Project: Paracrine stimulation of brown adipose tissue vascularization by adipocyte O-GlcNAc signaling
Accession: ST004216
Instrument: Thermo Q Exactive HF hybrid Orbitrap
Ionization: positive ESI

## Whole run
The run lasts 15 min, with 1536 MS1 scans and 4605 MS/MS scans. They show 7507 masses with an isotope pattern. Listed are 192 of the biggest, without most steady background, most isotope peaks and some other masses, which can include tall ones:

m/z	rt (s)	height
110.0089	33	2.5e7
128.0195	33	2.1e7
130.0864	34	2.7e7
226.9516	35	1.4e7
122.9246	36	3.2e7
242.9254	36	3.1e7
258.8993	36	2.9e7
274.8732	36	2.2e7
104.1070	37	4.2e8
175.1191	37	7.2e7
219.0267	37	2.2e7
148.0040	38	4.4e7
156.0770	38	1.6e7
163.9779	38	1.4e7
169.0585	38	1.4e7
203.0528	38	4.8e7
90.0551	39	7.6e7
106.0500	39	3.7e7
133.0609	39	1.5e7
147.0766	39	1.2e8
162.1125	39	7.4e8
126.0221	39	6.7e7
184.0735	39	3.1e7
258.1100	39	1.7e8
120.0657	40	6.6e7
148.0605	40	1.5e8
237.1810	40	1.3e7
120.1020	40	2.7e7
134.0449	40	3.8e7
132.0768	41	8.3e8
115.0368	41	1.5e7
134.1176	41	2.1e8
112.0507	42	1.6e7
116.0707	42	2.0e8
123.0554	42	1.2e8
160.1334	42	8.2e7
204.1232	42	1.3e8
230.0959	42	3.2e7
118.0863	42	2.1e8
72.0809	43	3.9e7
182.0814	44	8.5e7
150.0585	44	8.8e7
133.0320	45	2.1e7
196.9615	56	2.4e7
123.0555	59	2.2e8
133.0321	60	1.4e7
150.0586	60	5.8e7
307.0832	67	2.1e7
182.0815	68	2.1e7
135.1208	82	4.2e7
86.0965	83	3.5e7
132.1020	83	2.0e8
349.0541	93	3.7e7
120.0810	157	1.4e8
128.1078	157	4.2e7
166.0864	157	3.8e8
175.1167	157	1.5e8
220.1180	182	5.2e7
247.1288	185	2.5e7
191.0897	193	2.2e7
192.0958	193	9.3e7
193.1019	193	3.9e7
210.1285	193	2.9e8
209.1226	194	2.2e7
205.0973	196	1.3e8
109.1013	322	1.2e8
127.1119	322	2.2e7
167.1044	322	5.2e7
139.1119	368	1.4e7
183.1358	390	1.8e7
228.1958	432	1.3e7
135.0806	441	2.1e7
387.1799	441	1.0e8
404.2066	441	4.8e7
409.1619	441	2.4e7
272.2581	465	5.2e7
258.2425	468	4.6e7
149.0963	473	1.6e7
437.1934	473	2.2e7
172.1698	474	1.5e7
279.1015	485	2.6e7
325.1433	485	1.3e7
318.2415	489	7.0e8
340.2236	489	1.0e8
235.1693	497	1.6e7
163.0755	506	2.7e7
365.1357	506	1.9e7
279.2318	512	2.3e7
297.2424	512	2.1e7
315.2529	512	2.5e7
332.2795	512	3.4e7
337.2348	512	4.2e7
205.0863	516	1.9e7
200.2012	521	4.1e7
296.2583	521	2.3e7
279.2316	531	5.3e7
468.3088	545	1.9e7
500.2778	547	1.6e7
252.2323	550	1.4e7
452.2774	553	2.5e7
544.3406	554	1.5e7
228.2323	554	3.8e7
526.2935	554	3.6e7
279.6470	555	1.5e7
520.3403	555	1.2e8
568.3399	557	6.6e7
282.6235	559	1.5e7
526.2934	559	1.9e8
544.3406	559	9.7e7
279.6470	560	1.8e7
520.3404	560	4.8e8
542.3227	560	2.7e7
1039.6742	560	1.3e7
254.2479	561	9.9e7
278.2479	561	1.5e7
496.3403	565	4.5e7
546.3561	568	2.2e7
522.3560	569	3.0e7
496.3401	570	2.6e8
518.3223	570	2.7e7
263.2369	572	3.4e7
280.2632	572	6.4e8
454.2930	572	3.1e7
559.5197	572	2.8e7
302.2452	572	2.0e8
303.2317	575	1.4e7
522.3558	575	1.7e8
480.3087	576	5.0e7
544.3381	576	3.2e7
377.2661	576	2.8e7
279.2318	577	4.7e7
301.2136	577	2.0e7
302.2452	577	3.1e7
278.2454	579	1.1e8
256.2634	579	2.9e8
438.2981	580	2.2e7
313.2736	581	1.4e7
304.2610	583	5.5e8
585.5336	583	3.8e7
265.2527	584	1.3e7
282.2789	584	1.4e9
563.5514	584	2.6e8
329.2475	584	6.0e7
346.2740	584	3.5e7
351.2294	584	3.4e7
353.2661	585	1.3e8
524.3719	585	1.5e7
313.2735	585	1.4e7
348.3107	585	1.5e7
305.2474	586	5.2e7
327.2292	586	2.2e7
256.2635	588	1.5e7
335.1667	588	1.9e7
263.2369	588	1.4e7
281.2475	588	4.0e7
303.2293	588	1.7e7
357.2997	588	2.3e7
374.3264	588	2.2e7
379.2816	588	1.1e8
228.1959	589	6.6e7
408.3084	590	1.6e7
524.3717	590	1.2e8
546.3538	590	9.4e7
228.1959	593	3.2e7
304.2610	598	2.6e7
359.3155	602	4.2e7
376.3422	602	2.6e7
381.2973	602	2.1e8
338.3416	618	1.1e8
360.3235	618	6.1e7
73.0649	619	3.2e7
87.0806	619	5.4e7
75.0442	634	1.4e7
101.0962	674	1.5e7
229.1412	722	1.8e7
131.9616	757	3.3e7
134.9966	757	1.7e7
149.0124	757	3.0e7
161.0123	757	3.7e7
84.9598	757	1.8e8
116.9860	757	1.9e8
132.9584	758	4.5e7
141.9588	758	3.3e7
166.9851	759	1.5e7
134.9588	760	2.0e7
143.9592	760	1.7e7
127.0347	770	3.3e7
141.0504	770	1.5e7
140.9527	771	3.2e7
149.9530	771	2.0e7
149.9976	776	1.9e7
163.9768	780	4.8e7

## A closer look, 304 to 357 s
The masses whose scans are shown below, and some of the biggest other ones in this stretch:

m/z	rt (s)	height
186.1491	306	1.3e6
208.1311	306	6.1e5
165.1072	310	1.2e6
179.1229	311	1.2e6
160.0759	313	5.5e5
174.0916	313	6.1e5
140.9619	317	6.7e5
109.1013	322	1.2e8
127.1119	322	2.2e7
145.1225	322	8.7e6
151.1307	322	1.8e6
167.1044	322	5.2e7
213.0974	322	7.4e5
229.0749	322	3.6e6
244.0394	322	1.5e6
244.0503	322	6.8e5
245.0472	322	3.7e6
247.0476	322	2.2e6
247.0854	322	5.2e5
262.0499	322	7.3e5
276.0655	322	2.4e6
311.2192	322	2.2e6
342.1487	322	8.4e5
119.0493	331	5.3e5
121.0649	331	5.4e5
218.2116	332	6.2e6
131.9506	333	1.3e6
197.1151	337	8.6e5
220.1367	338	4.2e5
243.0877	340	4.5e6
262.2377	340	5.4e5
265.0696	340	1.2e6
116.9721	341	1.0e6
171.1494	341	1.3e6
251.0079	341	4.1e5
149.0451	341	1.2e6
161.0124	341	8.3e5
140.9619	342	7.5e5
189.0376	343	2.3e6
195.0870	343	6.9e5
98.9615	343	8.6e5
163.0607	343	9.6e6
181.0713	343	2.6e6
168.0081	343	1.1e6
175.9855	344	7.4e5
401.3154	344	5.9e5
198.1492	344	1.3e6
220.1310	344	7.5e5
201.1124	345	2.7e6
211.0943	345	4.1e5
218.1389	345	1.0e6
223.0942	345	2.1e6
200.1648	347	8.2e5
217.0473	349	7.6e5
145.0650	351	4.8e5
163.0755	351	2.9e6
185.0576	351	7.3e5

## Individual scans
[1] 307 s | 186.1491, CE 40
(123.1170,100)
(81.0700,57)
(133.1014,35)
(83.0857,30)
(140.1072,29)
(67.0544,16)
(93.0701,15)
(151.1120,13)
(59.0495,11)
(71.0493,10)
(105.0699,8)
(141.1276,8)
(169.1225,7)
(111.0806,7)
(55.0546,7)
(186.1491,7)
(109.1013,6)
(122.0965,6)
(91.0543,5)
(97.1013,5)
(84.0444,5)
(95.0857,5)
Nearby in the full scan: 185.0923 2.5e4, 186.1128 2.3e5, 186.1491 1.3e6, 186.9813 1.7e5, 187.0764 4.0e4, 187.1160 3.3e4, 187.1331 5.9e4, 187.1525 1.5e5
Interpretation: The ion is C10H20NO2+.
Peak assignments:
- 55.0546 = C4H7+
- 59.0495 = C3H7O+
- 67.0544 = C5H7+
- 71.0493 = C4H7O+
- 81.0700 = C6H9+
- 83.0857 = C6H11+
- 84.0444 = C4H6NO+
- 91.0543 = C7H7+
- 93.0701 = C7H9+
- 95.0857 = C7H11+
- 97.1013 = C7H13+
- 105.0699 = C8H9+
- 109.1013 = C8H13+
- 111.0806 = C7H11O+
- 122.0965 = C8H12N+
- 123.1170 = C9H15+
- 133.1014 = C10H13+
- 140.1072 = C8H14NO+
- 141.1276 = C9H17O+
- 151.1120 = C10H15O+
- 169.1225 = C10H17O2+
- 186.1491 = C10H20NO2+ (precursor)

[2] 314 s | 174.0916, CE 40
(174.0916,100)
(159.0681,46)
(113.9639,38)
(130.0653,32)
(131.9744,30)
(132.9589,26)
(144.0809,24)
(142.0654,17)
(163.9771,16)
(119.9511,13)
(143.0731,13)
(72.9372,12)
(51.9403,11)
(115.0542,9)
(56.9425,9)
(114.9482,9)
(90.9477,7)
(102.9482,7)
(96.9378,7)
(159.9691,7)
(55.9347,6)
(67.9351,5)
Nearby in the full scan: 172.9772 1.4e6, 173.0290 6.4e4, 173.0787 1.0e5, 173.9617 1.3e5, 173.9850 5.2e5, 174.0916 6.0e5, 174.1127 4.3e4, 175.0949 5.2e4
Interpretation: Ion formula probably C11H12NO+. The spectrum may be mixed.

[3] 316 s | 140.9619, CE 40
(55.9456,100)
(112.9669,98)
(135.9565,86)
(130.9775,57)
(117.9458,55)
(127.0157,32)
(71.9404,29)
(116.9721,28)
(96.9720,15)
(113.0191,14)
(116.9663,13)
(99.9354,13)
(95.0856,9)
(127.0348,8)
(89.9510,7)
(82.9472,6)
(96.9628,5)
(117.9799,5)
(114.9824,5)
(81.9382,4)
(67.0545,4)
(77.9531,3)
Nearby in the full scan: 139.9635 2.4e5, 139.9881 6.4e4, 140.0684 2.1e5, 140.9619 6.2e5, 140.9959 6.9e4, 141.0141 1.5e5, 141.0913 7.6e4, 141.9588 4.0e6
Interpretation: Likely inorganic or metal-containing ion.

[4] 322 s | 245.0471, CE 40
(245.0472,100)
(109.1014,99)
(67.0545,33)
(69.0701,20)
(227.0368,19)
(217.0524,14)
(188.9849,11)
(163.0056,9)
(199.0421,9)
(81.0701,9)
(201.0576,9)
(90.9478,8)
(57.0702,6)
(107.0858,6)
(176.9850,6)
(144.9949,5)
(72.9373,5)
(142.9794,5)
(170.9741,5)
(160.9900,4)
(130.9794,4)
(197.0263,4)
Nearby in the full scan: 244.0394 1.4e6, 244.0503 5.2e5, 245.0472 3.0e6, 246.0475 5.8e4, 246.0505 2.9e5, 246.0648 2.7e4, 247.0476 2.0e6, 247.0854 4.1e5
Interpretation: Neutral losses: H2O to 227.0368, CO to 217.0524, C4H8 to 188.9849. Ranked ion formulas (unconfirmed): C10H13O5S+ 0.20; C10H16Cl2NaO+ 0.09.

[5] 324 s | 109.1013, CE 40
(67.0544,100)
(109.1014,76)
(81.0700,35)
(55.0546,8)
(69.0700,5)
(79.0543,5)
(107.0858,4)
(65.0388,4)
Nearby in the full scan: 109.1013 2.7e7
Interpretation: The ion is C8H13+.
Peak assignments:
- 55.0546 = C4H7+
- 67.0544 = C5H7+
- 69.0700 = C5H9+
- 79.0543 = C6H7+
- 81.0700 = C6H9+
- 109.1014 = C8H13+ (precursor)

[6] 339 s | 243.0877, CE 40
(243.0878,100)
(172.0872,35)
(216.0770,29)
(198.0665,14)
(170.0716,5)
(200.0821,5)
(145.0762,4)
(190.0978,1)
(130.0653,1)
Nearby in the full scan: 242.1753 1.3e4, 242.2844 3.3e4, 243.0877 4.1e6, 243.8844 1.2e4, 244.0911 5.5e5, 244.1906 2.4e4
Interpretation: C12H10N4O2, seen as [M+H]+. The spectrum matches lumichrome, Cc1cc2nc3nc(O)nc(O)c3nc2cc1C (MSI level 2). Compound class: Organoheterocyclic compounds > Pteridines and derivatives.
Peak assignments:
- 130.0653 = C9H8N+
- 145.0762 = C9H9N2+
- 170.0716 = C10H8N3+
- 172.0872 = C10H10N3+
- 198.0665 = C11H8N3O+
- 200.0821 = C11H10N3O+
- 216.0770 = C11H10N3O2+
- 243.0878 = C12H11N4O2+ (precursor)

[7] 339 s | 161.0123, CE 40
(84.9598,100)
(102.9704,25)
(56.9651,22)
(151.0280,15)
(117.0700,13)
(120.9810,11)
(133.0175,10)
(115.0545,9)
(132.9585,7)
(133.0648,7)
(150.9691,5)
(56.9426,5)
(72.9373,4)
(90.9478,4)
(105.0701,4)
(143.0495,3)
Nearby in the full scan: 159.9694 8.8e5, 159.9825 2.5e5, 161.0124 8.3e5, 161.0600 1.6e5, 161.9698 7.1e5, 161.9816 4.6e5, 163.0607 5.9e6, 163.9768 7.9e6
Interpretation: Probably not a sample metabolite as such: calcium adduct ion, CaC4H9O4+.

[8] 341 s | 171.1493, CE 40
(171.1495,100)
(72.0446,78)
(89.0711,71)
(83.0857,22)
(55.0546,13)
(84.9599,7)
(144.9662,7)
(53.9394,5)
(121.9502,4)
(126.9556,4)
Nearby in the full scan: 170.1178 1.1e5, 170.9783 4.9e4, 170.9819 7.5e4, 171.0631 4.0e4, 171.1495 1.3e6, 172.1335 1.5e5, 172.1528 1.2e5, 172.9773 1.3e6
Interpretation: Likely formula C9H18N2O ([M+H]+, ion C9H19N2O+).
Possible structures for C9H18N2O [M+H]+ (probability):
- 3-Cyclohexyl-1,1-dimethylurea, CN(C)C(=O)NC1CCCCC1 (50%)
- other (50%)
Peak assignments:
- 55.0546 = C4H7+
- 72.0446 = C3H6NO+
- 83.0857 = C6H11+
- 89.0711 = C3H9N2O+
- 171.1495 = C9H19N2O+ (precursor)

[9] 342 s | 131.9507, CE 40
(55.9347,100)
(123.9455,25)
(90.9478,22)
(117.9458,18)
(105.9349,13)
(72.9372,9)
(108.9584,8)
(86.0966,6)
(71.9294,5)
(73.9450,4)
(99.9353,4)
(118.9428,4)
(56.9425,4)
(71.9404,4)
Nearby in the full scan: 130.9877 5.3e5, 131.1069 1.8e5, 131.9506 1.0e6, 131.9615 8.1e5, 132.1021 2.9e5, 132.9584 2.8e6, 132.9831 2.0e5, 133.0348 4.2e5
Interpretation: Likely inorganic or metal-containing ion. The spectrum may be mixed.

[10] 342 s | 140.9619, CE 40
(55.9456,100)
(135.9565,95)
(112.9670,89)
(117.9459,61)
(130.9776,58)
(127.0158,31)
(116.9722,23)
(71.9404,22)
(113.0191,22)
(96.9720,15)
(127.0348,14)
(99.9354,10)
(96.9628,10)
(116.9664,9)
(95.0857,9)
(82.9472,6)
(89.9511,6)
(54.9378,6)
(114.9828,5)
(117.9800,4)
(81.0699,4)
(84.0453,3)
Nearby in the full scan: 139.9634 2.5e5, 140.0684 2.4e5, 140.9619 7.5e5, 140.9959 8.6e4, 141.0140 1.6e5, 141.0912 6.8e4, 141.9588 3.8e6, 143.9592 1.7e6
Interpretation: Likely inorganic or metal-containing ion.

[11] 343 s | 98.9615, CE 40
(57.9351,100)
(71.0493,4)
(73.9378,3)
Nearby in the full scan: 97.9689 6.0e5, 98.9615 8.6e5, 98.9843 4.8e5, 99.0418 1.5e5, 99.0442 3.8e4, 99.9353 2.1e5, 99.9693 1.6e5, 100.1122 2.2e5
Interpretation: Likely inorganic or metal-containing ion.

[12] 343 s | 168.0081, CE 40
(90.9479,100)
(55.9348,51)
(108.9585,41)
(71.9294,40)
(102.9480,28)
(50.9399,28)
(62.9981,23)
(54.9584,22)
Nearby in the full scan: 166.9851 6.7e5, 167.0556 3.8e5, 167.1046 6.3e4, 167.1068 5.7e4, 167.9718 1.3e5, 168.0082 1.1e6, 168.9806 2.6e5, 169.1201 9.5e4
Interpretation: Likely inorganic or metal-containing ion.

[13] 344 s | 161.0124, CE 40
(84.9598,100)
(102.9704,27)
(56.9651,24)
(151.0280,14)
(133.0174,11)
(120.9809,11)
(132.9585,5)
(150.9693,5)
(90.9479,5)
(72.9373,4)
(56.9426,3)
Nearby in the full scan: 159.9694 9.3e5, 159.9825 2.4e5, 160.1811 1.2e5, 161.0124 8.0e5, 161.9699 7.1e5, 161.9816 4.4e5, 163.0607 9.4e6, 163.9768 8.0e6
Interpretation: Probably not a sample metabolite as such: calcium adduct ion, CaC4H9O4+.

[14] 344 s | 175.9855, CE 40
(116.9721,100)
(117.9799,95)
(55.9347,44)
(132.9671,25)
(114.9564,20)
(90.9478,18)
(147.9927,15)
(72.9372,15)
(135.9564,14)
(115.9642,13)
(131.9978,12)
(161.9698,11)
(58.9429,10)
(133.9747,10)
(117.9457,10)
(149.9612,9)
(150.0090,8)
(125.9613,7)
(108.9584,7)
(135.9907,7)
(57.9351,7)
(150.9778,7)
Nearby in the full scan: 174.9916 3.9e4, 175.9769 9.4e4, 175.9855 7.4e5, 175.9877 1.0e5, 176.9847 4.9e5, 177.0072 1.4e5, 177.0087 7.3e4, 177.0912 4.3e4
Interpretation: Likely inorganic or metal-containing ion.

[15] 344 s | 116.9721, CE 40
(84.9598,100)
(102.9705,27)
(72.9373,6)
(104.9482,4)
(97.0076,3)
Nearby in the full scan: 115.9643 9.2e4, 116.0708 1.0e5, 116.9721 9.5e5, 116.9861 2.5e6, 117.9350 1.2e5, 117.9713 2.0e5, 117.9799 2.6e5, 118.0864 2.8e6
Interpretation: Likely inorganic or metal-containing ion. The spectrum may be mixed.

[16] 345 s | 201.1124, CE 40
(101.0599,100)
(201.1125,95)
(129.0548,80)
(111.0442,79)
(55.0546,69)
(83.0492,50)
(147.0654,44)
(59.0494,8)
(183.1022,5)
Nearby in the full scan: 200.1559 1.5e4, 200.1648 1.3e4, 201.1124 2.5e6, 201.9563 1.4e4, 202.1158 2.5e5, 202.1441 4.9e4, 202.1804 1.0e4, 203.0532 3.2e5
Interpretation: The ion is C10H17O4+.
Peak assignments:
- 55.0546 = C4H7+
- 59.0494 = C3H7O+
- 83.0492 = C5H7O+
- 101.0599 = C5H9O2+
- 111.0442 = C6H7O2+
- 129.0548 = C6H9O3+
- 147.0654 = C6H11O4+
- 183.1022 = C10H15O3+
- 201.1125 = C10H17O4+ (precursor)

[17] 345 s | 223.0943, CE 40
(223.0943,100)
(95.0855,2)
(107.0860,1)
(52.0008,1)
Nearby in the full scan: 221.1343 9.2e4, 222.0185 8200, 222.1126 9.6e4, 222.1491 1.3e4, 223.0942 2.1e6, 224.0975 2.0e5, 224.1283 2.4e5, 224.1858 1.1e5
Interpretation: Comes out with scan 16, and the two masses fit one molecule, C10H16O4, as [M+H]+ there and [M+Na]+ here. The ion is then C10H16NaO4+.
Peak assignments:
- 95.0855 = C7H11+
- 107.0860 = C8H11+
- 223.0943 = C10H16NaO4+ (precursor)

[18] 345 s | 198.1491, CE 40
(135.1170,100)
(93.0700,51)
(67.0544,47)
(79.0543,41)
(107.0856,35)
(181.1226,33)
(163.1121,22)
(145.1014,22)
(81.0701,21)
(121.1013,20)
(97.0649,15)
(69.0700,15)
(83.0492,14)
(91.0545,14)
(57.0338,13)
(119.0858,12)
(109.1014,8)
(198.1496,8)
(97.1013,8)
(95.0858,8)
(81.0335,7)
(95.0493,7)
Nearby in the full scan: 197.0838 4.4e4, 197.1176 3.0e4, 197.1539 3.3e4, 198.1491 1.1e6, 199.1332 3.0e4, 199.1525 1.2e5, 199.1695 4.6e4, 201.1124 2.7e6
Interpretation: Ion formula probably C11H20NO2+.
Peak assignments:
- 57.0338 = C3H5O+
- 67.0544 = C5H7+
- 69.0700 = C5H9+
- 79.0543 = C6H7+
- 81.0335 = C5H5O+
- 81.0701 = C6H9+
- 83.0492 = C5H7O+
- 91.0545 = C7H7+
- 93.0700 = C7H9+
- 95.0493 = C6H7O+
- 95.0858 = C7H11+
- 97.0649 = C6H9O+
- 97.1013 = C7H13+
- 107.0856 = C8H11+
- 109.1014 = C8H13+
- 119.0858 = C9H11+
- 121.1013 = C9H13+
- 135.1170 = C10H15+
- 145.1014 = C11H13+
- 163.1121 = C11H15O+
- 181.1226 = C11H17O2+
- 198.1496 = C11H20NO2+ (precursor)

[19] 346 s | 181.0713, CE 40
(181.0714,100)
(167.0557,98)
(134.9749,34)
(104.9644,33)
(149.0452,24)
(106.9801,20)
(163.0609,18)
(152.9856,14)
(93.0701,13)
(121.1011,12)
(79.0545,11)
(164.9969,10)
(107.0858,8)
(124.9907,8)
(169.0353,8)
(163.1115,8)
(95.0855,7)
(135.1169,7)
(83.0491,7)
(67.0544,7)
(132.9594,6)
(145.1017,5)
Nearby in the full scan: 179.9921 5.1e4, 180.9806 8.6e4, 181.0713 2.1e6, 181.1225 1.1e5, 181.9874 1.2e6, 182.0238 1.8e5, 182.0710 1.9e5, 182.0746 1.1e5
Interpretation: Neutral losses: H2O to 163.0609, CH4O to 149.0452.

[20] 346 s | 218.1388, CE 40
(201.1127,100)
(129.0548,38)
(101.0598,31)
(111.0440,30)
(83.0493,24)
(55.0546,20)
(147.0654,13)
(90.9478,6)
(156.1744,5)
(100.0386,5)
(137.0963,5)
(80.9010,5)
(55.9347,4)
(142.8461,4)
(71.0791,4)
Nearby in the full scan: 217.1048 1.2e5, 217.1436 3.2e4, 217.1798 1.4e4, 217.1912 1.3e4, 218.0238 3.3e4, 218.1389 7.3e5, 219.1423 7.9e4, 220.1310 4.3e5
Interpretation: Elutes with scan 16, and the two masses fit one molecule, C10H16O4, as [M+H]+ there and [M+NH4]+ here. So this ion is probably C10H20NO4+.
Peak assignments:
- 55.0546 = C4H7+
- 83.0493 = C5H7O+
- 101.0598 = C5H9O2+
- 111.0440 = C6H7O2+
- 129.0548 = C6H9O3+
- 137.0963 = C9H13O+
- 147.0654 = C6H11O4+
- 201.1127 = C10H17O4+

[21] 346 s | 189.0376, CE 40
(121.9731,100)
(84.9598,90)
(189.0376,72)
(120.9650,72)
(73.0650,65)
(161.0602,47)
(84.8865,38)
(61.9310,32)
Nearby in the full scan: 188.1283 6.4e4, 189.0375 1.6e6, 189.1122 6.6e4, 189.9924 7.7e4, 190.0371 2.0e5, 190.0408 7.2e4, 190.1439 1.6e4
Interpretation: Likely inorganic or metal-containing ion.

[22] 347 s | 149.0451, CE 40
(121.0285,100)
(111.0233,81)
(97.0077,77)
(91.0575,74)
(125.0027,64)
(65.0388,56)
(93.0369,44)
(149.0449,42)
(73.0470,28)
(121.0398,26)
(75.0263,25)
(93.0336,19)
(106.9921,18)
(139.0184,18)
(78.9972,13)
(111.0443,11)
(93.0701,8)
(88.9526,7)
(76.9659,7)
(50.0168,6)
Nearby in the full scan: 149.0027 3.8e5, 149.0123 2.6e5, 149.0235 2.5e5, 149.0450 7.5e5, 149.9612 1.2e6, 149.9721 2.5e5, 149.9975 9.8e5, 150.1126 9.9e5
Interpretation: Not annotated. The spectrum may be mixed.

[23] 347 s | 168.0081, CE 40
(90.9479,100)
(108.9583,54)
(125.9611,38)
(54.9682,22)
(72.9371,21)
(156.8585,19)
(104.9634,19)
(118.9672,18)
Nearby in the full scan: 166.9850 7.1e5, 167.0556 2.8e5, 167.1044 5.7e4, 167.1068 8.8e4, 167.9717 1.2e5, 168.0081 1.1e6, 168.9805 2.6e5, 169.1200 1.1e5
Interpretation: Likely inorganic or metal-containing ion.

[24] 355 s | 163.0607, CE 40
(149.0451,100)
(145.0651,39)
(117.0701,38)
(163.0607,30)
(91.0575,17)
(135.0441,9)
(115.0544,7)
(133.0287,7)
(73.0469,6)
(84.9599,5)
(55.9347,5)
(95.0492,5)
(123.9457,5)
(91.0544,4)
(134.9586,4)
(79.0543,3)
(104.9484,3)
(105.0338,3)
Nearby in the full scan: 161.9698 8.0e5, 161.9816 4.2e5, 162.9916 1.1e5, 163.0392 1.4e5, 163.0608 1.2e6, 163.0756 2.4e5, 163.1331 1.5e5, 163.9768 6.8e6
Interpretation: Likely siloxane background ion. This scan alone may not settle the call.

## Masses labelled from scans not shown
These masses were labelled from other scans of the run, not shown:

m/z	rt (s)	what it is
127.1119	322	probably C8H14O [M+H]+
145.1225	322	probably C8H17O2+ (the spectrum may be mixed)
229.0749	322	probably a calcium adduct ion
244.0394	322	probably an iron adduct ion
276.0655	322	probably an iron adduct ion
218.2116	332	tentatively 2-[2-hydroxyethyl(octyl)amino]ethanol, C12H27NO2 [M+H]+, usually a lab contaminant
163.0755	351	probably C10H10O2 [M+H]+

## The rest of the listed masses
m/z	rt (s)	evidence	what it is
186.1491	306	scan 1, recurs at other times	C10H20NO2+ (perhaps background, or a peak's tail)
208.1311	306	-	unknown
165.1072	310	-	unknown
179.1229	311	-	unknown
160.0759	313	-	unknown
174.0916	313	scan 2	tentatively C11H12NO+ (the spectrum may be mixed)
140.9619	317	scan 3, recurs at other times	probably an inorganic or metal-containing ion (perhaps background, or a peak's tail)
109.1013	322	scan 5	C8H13+
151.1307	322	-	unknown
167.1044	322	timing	probably [M+Na]+ of the molecule that gives 145.1225 (C8H16O2)
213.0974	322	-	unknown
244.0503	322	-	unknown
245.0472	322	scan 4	unknown
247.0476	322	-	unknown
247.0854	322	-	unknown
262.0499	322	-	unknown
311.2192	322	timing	probably [2M+Na]+ of the molecule that gives 145.1225 (C8H16O2)
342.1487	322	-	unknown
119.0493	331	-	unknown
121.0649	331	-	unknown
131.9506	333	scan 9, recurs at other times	probably an inorganic or metal-containing ion (perhaps background, or a peak's tail)
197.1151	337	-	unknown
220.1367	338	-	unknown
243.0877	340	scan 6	putatively lumichrome, C12H10N4O2 [M+H]+
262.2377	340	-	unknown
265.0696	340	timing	probably [M+Na]+ of the molecule that gives 243.0877 (putatively lumichrome)
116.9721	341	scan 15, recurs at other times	probably an inorganic or metal-containing ion (perhaps background, or a peak's tail)
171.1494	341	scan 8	probably C9H18N2O [M+H]+
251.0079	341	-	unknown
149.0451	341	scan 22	unknown
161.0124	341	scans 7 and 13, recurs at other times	probably a calcium adduct ion (perhaps background, or a peak's tail)
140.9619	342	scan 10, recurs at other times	probably an inorganic or metal-containing ion (perhaps background, or a peak's tail)
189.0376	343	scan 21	probably an inorganic or metal-containing ion
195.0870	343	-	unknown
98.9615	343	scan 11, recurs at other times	probably an inorganic or metal-containing ion (perhaps background, or a peak's tail)
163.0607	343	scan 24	probably a siloxane background ion
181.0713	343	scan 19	unknown
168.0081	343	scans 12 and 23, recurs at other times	probably an inorganic or metal-containing ion (perhaps background, or a peak's tail)
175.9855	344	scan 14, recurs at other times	probably an inorganic or metal-containing ion (perhaps background, or a peak's tail)
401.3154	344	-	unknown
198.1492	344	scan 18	tentatively C11H20NO2+
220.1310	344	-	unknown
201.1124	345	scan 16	C10H17O4+, which with 223.0942 and 218.1389 fits [M+H]+ of C10H16O4
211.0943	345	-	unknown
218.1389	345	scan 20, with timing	probably [M+NH4]+ of the molecule that gives 201.1124 (C10H16O4)
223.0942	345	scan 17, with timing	probably [M+Na]+ of the molecule that gives 201.1124 (C10H16O4)
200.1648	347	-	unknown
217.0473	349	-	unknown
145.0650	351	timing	probably [M+H-H2O]+ of the molecule that gives 163.0755 (C10H10O2)
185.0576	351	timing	probably [M+Na]+ of the molecule that gives 163.0755 (C10H10O2)

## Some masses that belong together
- At 322 s, 3 masses probably come from one molecule, C8H16O2: 145.1225 [M+H]+, 167.1044 [M+Na]+ and 311.2192 [2M+Na]+.
- At 340 s, 2 masses probably come from one molecule, putatively lumichrome (C12H10N4O2): 243.0877 [M+H]+ and 265.0696 [M+Na]+.
- At 345 s, 3 masses probably come from one molecule, C10H16O4: 201.1124 [M+H]+, 223.0942 [M+Na]+ and 218.1389 [M+NH4]+.
- At 351 s, 3 masses probably come from one molecule, C10H10O2: 163.0755 [M+H]+, 185.0576 [M+Na]+ and 145.0650 [M+H-H2O]+.